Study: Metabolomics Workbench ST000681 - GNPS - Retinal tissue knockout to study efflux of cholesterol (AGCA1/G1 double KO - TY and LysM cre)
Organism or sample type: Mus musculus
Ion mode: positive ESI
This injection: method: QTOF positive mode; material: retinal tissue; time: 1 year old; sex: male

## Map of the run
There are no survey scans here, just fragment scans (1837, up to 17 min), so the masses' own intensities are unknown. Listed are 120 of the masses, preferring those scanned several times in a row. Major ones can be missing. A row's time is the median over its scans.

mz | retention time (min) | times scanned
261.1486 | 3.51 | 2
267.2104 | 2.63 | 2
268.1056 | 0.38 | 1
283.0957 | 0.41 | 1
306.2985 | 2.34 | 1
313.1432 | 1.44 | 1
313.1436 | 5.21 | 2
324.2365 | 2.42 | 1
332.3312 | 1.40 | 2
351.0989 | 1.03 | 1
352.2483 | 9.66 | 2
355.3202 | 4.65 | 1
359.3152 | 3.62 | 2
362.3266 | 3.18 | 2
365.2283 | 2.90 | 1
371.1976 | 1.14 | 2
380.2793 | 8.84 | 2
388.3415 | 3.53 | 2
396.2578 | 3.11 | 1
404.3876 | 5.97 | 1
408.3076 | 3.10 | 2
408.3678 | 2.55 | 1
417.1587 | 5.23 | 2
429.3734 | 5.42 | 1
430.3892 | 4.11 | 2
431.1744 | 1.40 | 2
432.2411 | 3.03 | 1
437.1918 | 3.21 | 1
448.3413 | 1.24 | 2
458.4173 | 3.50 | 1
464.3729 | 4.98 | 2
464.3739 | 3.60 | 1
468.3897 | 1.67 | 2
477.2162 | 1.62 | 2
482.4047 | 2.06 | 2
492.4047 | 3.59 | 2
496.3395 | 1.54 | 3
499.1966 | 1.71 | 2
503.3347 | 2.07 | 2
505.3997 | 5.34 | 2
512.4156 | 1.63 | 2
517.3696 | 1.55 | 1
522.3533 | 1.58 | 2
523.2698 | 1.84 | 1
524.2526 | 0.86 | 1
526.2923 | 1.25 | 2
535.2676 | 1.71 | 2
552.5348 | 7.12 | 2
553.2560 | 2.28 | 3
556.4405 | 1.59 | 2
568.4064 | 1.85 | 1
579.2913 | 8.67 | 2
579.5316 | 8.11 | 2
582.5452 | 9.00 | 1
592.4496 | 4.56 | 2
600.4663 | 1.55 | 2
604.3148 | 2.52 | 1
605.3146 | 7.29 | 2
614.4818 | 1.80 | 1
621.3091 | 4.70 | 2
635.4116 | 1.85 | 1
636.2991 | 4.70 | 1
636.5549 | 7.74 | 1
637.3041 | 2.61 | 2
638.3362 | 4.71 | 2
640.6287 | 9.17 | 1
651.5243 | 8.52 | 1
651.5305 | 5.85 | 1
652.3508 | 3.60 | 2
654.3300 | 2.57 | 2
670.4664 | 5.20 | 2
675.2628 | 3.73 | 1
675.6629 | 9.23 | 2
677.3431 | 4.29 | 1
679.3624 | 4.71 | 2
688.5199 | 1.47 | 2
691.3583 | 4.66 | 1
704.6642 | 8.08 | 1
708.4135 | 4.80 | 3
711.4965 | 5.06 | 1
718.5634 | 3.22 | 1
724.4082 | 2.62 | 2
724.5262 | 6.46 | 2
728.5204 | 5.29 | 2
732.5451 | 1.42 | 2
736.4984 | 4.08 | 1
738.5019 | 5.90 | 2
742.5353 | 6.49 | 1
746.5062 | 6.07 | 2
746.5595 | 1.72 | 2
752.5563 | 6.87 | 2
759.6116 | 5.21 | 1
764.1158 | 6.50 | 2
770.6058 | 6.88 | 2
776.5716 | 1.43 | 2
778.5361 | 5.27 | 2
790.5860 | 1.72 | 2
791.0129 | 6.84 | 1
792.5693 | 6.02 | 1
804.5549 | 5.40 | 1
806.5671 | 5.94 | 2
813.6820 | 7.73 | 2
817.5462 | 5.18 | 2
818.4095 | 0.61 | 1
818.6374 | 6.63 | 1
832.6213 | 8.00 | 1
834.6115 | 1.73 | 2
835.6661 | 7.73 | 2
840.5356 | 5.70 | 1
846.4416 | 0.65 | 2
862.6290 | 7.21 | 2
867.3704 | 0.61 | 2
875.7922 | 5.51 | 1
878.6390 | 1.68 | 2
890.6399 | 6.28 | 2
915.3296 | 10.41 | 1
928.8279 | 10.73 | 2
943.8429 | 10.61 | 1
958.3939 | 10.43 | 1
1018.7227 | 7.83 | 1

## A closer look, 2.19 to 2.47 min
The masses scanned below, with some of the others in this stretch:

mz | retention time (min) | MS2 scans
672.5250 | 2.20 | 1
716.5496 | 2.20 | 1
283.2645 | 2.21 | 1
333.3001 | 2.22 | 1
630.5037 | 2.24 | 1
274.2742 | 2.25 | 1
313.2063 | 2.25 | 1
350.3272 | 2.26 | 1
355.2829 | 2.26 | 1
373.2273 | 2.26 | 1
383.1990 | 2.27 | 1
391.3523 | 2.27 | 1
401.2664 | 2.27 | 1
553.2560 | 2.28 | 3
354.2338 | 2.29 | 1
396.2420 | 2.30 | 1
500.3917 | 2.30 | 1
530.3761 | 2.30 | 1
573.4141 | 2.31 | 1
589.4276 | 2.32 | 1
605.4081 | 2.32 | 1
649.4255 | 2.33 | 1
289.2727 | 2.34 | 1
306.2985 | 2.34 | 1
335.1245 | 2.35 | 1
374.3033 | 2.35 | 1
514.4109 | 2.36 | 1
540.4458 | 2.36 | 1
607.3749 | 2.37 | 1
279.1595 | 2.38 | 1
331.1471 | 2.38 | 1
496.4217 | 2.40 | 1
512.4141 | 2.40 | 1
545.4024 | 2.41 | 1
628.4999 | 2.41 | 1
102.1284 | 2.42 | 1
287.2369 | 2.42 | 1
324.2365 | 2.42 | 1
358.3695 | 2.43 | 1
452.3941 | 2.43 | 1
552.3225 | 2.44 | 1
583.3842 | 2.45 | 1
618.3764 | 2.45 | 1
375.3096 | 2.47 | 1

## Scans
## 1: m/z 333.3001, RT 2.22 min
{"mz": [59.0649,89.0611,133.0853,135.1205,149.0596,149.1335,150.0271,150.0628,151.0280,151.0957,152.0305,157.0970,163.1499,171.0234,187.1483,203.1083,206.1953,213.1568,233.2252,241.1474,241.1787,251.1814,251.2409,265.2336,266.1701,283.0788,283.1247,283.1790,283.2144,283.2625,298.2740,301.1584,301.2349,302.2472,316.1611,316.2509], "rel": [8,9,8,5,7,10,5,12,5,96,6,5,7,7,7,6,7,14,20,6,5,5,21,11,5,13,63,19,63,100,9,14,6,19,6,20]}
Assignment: Best ion formula, uncertain: C19H41O4+. Another ion of the same compound would help confirm this.

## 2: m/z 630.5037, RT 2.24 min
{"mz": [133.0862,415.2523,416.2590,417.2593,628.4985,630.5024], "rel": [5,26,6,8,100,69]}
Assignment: C32H70NO10+; most likely C32H66O10 as [M+NH4]+. No structure assigned. What was isolated is the M+2 isotope of that ion.

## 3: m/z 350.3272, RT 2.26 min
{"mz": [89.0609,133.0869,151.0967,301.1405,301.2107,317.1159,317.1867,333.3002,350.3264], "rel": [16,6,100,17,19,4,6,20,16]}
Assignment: C19H44NO4+; most likely C19H40O4 as [M+NH4]+. No structure assigned.
Peaks:
151.0967 C6H15O4+ loss of C13H29N
333.3002 C19H41O4+ loss of NH3
350.3264 C19H44NO4+ precursor
Structure candidates for C19H40O4 [M+NH4]+, most likely first:
2-[2-(2-tridecoxyethoxy)ethoxy]ethanol, CCCCCCCCCCCCCOCCOCCOCCO 50%
not listed 50%

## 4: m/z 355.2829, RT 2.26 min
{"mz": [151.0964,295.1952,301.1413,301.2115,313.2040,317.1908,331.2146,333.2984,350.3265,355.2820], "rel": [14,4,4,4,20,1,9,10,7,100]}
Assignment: Elutes with scan 3, and the two masses fit one molecule, C19H40O4, as [M+NH4]+ there and [M+Na]+ here. So this ion is probably C19H40NaO4+.

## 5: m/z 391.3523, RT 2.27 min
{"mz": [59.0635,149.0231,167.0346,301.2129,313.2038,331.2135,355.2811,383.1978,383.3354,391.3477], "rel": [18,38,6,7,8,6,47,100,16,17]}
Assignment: The ion is C21H47N2O4+. Another ion of the same compound would help confirm this. Some main peaks are unassigned, so the spectrum may be mixed.

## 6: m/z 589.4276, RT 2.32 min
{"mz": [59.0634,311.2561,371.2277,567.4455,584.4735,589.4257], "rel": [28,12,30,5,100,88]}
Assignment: The ion is C30H62NaO9+. Another ion of the same compound would help confirm this.

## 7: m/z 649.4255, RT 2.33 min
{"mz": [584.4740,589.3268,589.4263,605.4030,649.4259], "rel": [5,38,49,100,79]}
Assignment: Best ion formula, uncertain: C35H62NaO9+.
Structure candidates for C35H62O9 [M+Na]+, most likely first:
CCCCCC(O)C=CC1OC(O)CC(O)C1CC=CCCCC(=O)OCC(O)COC(=O)CCCCCCCCC(C)C 12%
not listed 88%

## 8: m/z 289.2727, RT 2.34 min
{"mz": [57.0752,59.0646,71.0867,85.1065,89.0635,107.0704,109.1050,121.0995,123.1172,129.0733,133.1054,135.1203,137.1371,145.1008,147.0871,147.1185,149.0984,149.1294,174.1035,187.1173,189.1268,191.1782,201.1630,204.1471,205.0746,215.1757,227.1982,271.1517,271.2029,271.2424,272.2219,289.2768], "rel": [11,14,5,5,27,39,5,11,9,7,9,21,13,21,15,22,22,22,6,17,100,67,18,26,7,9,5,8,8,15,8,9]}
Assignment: Fragments with one fitting formula: 107.0704 C4H11O3+, 71.0867 C5H11+.

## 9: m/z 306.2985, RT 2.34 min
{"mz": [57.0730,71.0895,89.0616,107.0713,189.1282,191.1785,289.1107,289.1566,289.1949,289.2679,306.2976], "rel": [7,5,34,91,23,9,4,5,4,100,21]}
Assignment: Best ion formula, uncertain: C17H40NO3+. A better scan would help confirm this.

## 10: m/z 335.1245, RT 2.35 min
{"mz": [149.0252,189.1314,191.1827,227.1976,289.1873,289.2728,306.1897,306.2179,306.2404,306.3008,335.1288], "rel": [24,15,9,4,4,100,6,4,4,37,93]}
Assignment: The ion is C19H20NaO4+. Another ion of the same compound would help confirm this. Some main peaks are unassigned, so the spectrum may be mixed.

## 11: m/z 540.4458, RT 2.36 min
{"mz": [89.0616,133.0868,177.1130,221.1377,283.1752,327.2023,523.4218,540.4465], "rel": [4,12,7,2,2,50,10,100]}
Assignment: C28H62NO8+; most likely C28H58O8 as [M+NH4]+. No structure assigned.
Peaks:
283.1752 C12H27O7+
327.2023 C14H31O8+
523.4218 C28H59O8+ loss of NH3
540.4465 C28H62NO8+ precursor
Structure candidates for C28H58O8 [M+NH4]+, most likely first:
CCCCCCCCCCCCCCOCCOCCOCCOCCOCCOCCOCCO 26%
CCCCCCCCCCCCC(C)OCCOCCOCCOCCOCCOCCOCCO (in silico) 6%
not listed 68%

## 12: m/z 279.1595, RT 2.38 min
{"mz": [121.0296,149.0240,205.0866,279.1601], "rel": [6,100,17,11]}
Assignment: [M+H]+ of C16H22O4; a weak lead is Dibutyl phthalate, CCCCOC(=O)c1ccccc1C(=O)OCCCC or something close to it. Class: Benzene and substituted derivatives.
Peaks:
121.0296 C7H5O2+ loss of C9H18O2
149.0240 C8H5O3+ loss of C8H18O
205.0866 C12H13O3+ loss of C4H10O
279.1601 C16H23O4+ precursor
Structure candidates for C16H22O4 [M+H]+, most likely first:
Dibutyl phthalate, CCCCOC(=O)c1ccccc1C(=O)OCCCC 40%
Octyl hydrogen phthalate, CCCCCCCCOC(=O)c1ccccc1C(=O)O 7%
Diisobutyl phthalate, CC(C)COC(=O)c1ccccc1C(=O)OCC(C)C 7%
Butyl isobutyl phthalate, CCCCOC(=O)c1ccccc1C(=O)OCC(C)C 6%
not listed 40%

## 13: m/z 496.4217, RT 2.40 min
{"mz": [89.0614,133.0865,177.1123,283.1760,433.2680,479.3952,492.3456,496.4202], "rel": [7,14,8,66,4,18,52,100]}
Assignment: C26H58NO7+; most likely C26H54O7 as [M+NH4]+. No structure assigned. Class: Organooxygen compounds.
Peaks:
283.1760 C12H27O7+
479.3952 C26H55O7+ loss of NH3
496.4202 C26H58NO7+ precursor

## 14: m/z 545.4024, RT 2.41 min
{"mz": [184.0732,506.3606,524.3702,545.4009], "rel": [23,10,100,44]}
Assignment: Comes out with scan 11, and the two masses fit one molecule, C28H58O8, as [M+NH4]+ there and [M+Na]+ here. So this ion is probably C28H58NaO8+.

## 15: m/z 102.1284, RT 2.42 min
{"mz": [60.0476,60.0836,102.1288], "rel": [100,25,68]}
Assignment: Best ion formula, uncertain: C6H16N+. Some main peaks are unassigned, so the spectrum may be mixed.

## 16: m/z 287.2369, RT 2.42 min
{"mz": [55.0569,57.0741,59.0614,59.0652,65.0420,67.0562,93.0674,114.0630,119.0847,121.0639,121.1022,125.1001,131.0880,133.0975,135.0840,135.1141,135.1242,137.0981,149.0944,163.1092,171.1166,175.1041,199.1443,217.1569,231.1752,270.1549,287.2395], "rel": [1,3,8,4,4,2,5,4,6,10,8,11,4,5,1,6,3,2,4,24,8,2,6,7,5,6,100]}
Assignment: C20H31O+; most likely C20H30O as [M+H]+. No structure assigned.

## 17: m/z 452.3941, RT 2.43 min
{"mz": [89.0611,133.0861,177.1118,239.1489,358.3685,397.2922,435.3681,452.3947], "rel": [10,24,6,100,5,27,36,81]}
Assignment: C24H54NO6+; most likely C24H50O6 as [M+NH4]+. No structure assigned.
Peaks:
239.1489 C10H23O6+
358.3685 C22H48NO2+ loss of C2H6O4
435.3681 C24H51O6+ loss of NH3
452.3947 C24H54NO6+ precursor
Structure candidates for C24H50O6 [M+NH4]+, most likely first:
CCCCCCCCCCCCCCOCCOCCOCCOCCOCCO 43%
CCCCCCCCCCCCC(C)OCCOCCOCCOCCOCCO (in silico) 5%
not listed 52%

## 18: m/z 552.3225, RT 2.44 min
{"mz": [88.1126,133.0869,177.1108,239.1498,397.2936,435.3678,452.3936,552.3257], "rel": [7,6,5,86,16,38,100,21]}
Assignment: Fragments with one fitting formula: 133.0869 C6H13O3+, 88.1126 C5H14N+.

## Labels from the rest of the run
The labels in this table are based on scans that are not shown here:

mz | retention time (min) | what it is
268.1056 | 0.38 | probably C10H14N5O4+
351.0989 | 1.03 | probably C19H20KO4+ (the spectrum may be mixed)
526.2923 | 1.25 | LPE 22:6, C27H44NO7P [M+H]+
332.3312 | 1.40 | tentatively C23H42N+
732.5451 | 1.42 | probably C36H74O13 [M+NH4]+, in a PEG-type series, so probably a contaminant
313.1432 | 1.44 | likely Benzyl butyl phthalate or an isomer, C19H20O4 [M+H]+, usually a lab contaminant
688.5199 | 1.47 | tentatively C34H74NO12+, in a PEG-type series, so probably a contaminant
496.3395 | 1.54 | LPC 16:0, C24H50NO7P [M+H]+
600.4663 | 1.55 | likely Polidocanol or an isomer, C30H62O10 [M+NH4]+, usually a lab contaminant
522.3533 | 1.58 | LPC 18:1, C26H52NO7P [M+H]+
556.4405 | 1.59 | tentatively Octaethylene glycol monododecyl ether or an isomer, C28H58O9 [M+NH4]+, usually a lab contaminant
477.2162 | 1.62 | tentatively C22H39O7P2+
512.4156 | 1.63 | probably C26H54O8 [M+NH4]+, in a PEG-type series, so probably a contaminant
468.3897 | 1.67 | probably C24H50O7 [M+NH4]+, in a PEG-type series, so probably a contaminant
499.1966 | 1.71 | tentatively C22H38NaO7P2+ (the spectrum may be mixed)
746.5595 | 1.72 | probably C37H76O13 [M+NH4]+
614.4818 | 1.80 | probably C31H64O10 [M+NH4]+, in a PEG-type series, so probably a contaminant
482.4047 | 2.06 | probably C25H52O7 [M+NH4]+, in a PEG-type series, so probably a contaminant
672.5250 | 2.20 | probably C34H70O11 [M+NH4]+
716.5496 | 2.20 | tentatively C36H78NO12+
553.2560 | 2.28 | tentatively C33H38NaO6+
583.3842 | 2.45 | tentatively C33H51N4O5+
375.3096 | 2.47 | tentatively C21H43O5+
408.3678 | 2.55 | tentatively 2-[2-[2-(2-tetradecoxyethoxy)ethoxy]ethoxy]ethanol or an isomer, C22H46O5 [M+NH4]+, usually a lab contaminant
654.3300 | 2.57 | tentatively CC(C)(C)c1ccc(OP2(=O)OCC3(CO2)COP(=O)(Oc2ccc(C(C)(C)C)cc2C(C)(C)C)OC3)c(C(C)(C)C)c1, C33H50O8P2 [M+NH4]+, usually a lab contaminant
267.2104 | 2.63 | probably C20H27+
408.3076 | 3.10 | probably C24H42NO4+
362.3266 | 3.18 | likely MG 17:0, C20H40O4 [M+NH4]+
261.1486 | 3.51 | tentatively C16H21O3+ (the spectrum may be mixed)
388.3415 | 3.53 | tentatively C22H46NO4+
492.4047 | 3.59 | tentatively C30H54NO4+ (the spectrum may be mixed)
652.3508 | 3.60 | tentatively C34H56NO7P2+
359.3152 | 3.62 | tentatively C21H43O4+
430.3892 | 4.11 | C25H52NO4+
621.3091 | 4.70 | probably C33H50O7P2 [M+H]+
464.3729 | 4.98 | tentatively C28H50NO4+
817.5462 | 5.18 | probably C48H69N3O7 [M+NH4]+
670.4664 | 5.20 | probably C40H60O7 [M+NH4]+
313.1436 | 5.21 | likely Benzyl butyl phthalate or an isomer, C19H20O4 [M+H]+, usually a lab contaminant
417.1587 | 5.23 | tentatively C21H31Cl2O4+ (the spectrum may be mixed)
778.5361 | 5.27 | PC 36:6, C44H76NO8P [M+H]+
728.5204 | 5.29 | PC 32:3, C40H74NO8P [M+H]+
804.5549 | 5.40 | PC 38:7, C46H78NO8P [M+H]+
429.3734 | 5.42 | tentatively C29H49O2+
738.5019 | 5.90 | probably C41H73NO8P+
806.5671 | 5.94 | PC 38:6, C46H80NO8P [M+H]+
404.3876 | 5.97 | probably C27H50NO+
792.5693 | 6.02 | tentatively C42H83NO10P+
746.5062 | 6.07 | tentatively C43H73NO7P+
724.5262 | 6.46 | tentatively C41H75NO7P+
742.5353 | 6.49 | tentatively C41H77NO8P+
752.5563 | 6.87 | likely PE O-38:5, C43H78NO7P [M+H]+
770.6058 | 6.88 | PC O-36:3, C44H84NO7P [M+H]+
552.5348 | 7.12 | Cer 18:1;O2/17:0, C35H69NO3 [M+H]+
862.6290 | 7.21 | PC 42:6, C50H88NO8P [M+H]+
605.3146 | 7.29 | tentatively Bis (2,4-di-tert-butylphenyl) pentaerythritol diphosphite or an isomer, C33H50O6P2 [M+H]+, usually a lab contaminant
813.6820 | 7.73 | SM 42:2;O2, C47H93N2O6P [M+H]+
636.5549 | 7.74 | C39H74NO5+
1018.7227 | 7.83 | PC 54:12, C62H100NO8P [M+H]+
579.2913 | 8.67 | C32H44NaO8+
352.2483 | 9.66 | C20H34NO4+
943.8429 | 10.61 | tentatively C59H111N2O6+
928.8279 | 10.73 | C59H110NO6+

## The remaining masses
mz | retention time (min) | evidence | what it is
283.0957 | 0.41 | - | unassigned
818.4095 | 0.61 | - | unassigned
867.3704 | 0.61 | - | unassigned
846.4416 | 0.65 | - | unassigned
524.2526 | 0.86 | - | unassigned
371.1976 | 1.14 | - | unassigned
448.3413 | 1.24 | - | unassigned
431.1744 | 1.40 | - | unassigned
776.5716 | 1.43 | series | likely a PEG-type polymer or detergent, in a series with steps of C2H4O
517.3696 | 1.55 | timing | probably [M+Na]+ of the molecule that gives 512.4156 (C26H54O8), in a PEG-type series, so probably a contaminant
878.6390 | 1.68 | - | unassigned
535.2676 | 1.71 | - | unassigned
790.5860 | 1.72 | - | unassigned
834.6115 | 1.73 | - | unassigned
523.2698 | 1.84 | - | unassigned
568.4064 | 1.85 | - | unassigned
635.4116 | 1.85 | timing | probably [M+K]+ of the molecule that gives 614.4818 (C31H64O10), in a PEG-type series, so probably a contaminant
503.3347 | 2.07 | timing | probably [M+K]+ of the molecule that gives 482.4047 (C25H52O7), in a PEG-type series, so probably a contaminant
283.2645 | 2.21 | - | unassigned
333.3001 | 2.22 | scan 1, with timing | probably [M+H]+ of the molecule that gives 350.3272 (C19H40O4), in a PEG-type series, so probably a contaminant
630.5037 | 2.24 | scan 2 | perhaps an isotope peak of C32H70NO10+
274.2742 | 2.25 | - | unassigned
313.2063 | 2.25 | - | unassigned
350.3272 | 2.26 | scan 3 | probably C19H40O4 [M+NH4]+, in a PEG-type series, so probably a contaminant
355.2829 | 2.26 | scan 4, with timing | probably [M+Na]+ of the molecule that gives 350.3272 (C19H40O4), in a PEG-type series, so probably a contaminant
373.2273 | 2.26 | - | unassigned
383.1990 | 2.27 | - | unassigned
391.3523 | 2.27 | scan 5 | probably C21H47N2O4+ (the spectrum may be mixed)
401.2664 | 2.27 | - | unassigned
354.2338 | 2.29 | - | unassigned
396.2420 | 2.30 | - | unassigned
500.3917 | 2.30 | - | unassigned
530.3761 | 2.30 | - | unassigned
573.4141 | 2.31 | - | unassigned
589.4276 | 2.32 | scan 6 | probably C30H62NaO9+
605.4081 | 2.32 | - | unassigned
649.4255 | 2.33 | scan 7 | tentatively C35H62NaO9+
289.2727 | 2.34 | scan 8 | unassigned
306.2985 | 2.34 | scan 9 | tentatively C17H40NO3+
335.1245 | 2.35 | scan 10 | probably C19H20NaO4+ (the spectrum may be mixed)
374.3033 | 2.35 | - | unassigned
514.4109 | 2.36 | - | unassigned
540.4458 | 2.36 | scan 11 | probably C28H58O8 [M+NH4]+, in a PEG-type series, so probably a contaminant
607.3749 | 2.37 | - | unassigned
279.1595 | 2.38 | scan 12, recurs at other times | tentatively Dibutyl phthalate or an isomer, C16H22O4 [M+H]+, usually a lab contaminant (perhaps background, or a peak's tail)
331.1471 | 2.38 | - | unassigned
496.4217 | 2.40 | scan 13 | probably C26H54O7 [M+NH4]+, in a PEG-type series, so probably a contaminant
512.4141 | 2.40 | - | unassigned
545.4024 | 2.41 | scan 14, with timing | probably [M+Na]+ of the molecule that gives 540.4458 (C28H58O8), in a PEG-type series, so probably a contaminant
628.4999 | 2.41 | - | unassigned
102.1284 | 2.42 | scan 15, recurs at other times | tentatively C6H16N+ (the spectrum may be mixed) (perhaps background, or a peak's tail)
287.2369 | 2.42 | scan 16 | probably C20H30O [M+H]+
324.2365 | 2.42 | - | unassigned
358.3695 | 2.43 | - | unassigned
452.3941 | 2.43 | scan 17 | probably C24H50O6 [M+NH4]+, in a PEG-type series, so probably a contaminant
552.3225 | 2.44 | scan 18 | unassigned
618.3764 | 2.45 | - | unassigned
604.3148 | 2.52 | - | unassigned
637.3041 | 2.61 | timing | probably [M+H]+ of the molecule that gives 654.3300 (C33H50O8P2), usually a lab contaminant
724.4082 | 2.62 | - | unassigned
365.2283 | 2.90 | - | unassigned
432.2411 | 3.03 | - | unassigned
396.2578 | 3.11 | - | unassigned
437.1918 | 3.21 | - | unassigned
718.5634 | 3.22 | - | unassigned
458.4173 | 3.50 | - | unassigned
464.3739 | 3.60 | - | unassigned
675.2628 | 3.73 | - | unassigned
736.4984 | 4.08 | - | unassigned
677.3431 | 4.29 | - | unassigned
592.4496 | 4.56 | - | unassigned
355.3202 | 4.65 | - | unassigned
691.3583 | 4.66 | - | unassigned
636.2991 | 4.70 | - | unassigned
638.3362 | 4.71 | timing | probably [M+NH4]+ of the molecule that gives 621.3091 (C33H50O7P2)
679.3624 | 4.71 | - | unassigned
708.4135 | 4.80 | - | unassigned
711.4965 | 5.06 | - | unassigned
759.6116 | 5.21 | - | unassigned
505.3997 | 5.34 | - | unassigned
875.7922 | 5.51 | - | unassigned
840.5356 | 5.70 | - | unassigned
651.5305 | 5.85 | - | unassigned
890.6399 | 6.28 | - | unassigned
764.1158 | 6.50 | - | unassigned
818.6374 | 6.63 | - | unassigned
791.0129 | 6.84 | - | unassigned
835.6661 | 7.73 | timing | probably [M+Na]+ of the molecule that gives 813.6820 (SM 42:2;O2)
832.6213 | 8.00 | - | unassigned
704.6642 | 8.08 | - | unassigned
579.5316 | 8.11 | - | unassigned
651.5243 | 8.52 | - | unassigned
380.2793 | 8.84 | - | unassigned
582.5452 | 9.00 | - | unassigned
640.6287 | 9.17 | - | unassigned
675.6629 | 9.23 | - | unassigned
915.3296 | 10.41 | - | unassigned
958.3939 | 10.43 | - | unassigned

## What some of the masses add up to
- At 1.63 min, 2 masses probably come from one molecule, C26H54O8, in a PEG-type series, so probably a contaminant: 512.4156 [M+NH4]+ and 517.3696 [M+Na]+.
- At 1.80 min, 2 masses probably come from one molecule, C31H64O10, in a PEG-type series, so probably a contaminant: 614.4818 [M+NH4]+ and 635.4116 [M+K]+.
- At 2.06 min, 2 masses probably come from one molecule, C25H52O7, in a PEG-type series, so probably a contaminant: 482.4047 [M+NH4]+ and 503.3347 [M+K]+.
- At 2.26 min, 3 masses probably come from one molecule, C19H40O4, in a PEG-type series, so probably a contaminant: 350.3272 [M+NH4]+, 333.3001 [M+H]+ and 355.2829 [M+Na]+.
- At 2.36 min, 2 masses probably come from one molecule, C28H58O8, in a PEG-type series, so probably a contaminant: 540.4458 [M+NH4]+ and 545.4024 [M+Na]+.
- At 2.57 min, 2 masses probably come from one molecule, tentatively CC(C)(C)c1ccc(OP2(=O)OCC3(CO2)COP(=O)(Oc2ccc(C(C)(C)C)cc2C(C)(C)C)OC3)c(C(C)(C)C)c1 (C33H50O8P2), usually a lab contaminant: 654.3300 [M+NH4]+ and 637.3041 [M+H]+.
- At 4.70 min, 2 masses probably come from one molecule, C33H50O7P2: 621.3091 [M+H]+ and 638.3362 [M+NH4]+.
- At 7.73 min, 2 masses probably come from one molecule, SM 42:2;O2 (C47H93N2O6P): 813.6820 [M+H]+ and 835.6661 [M+Na]+.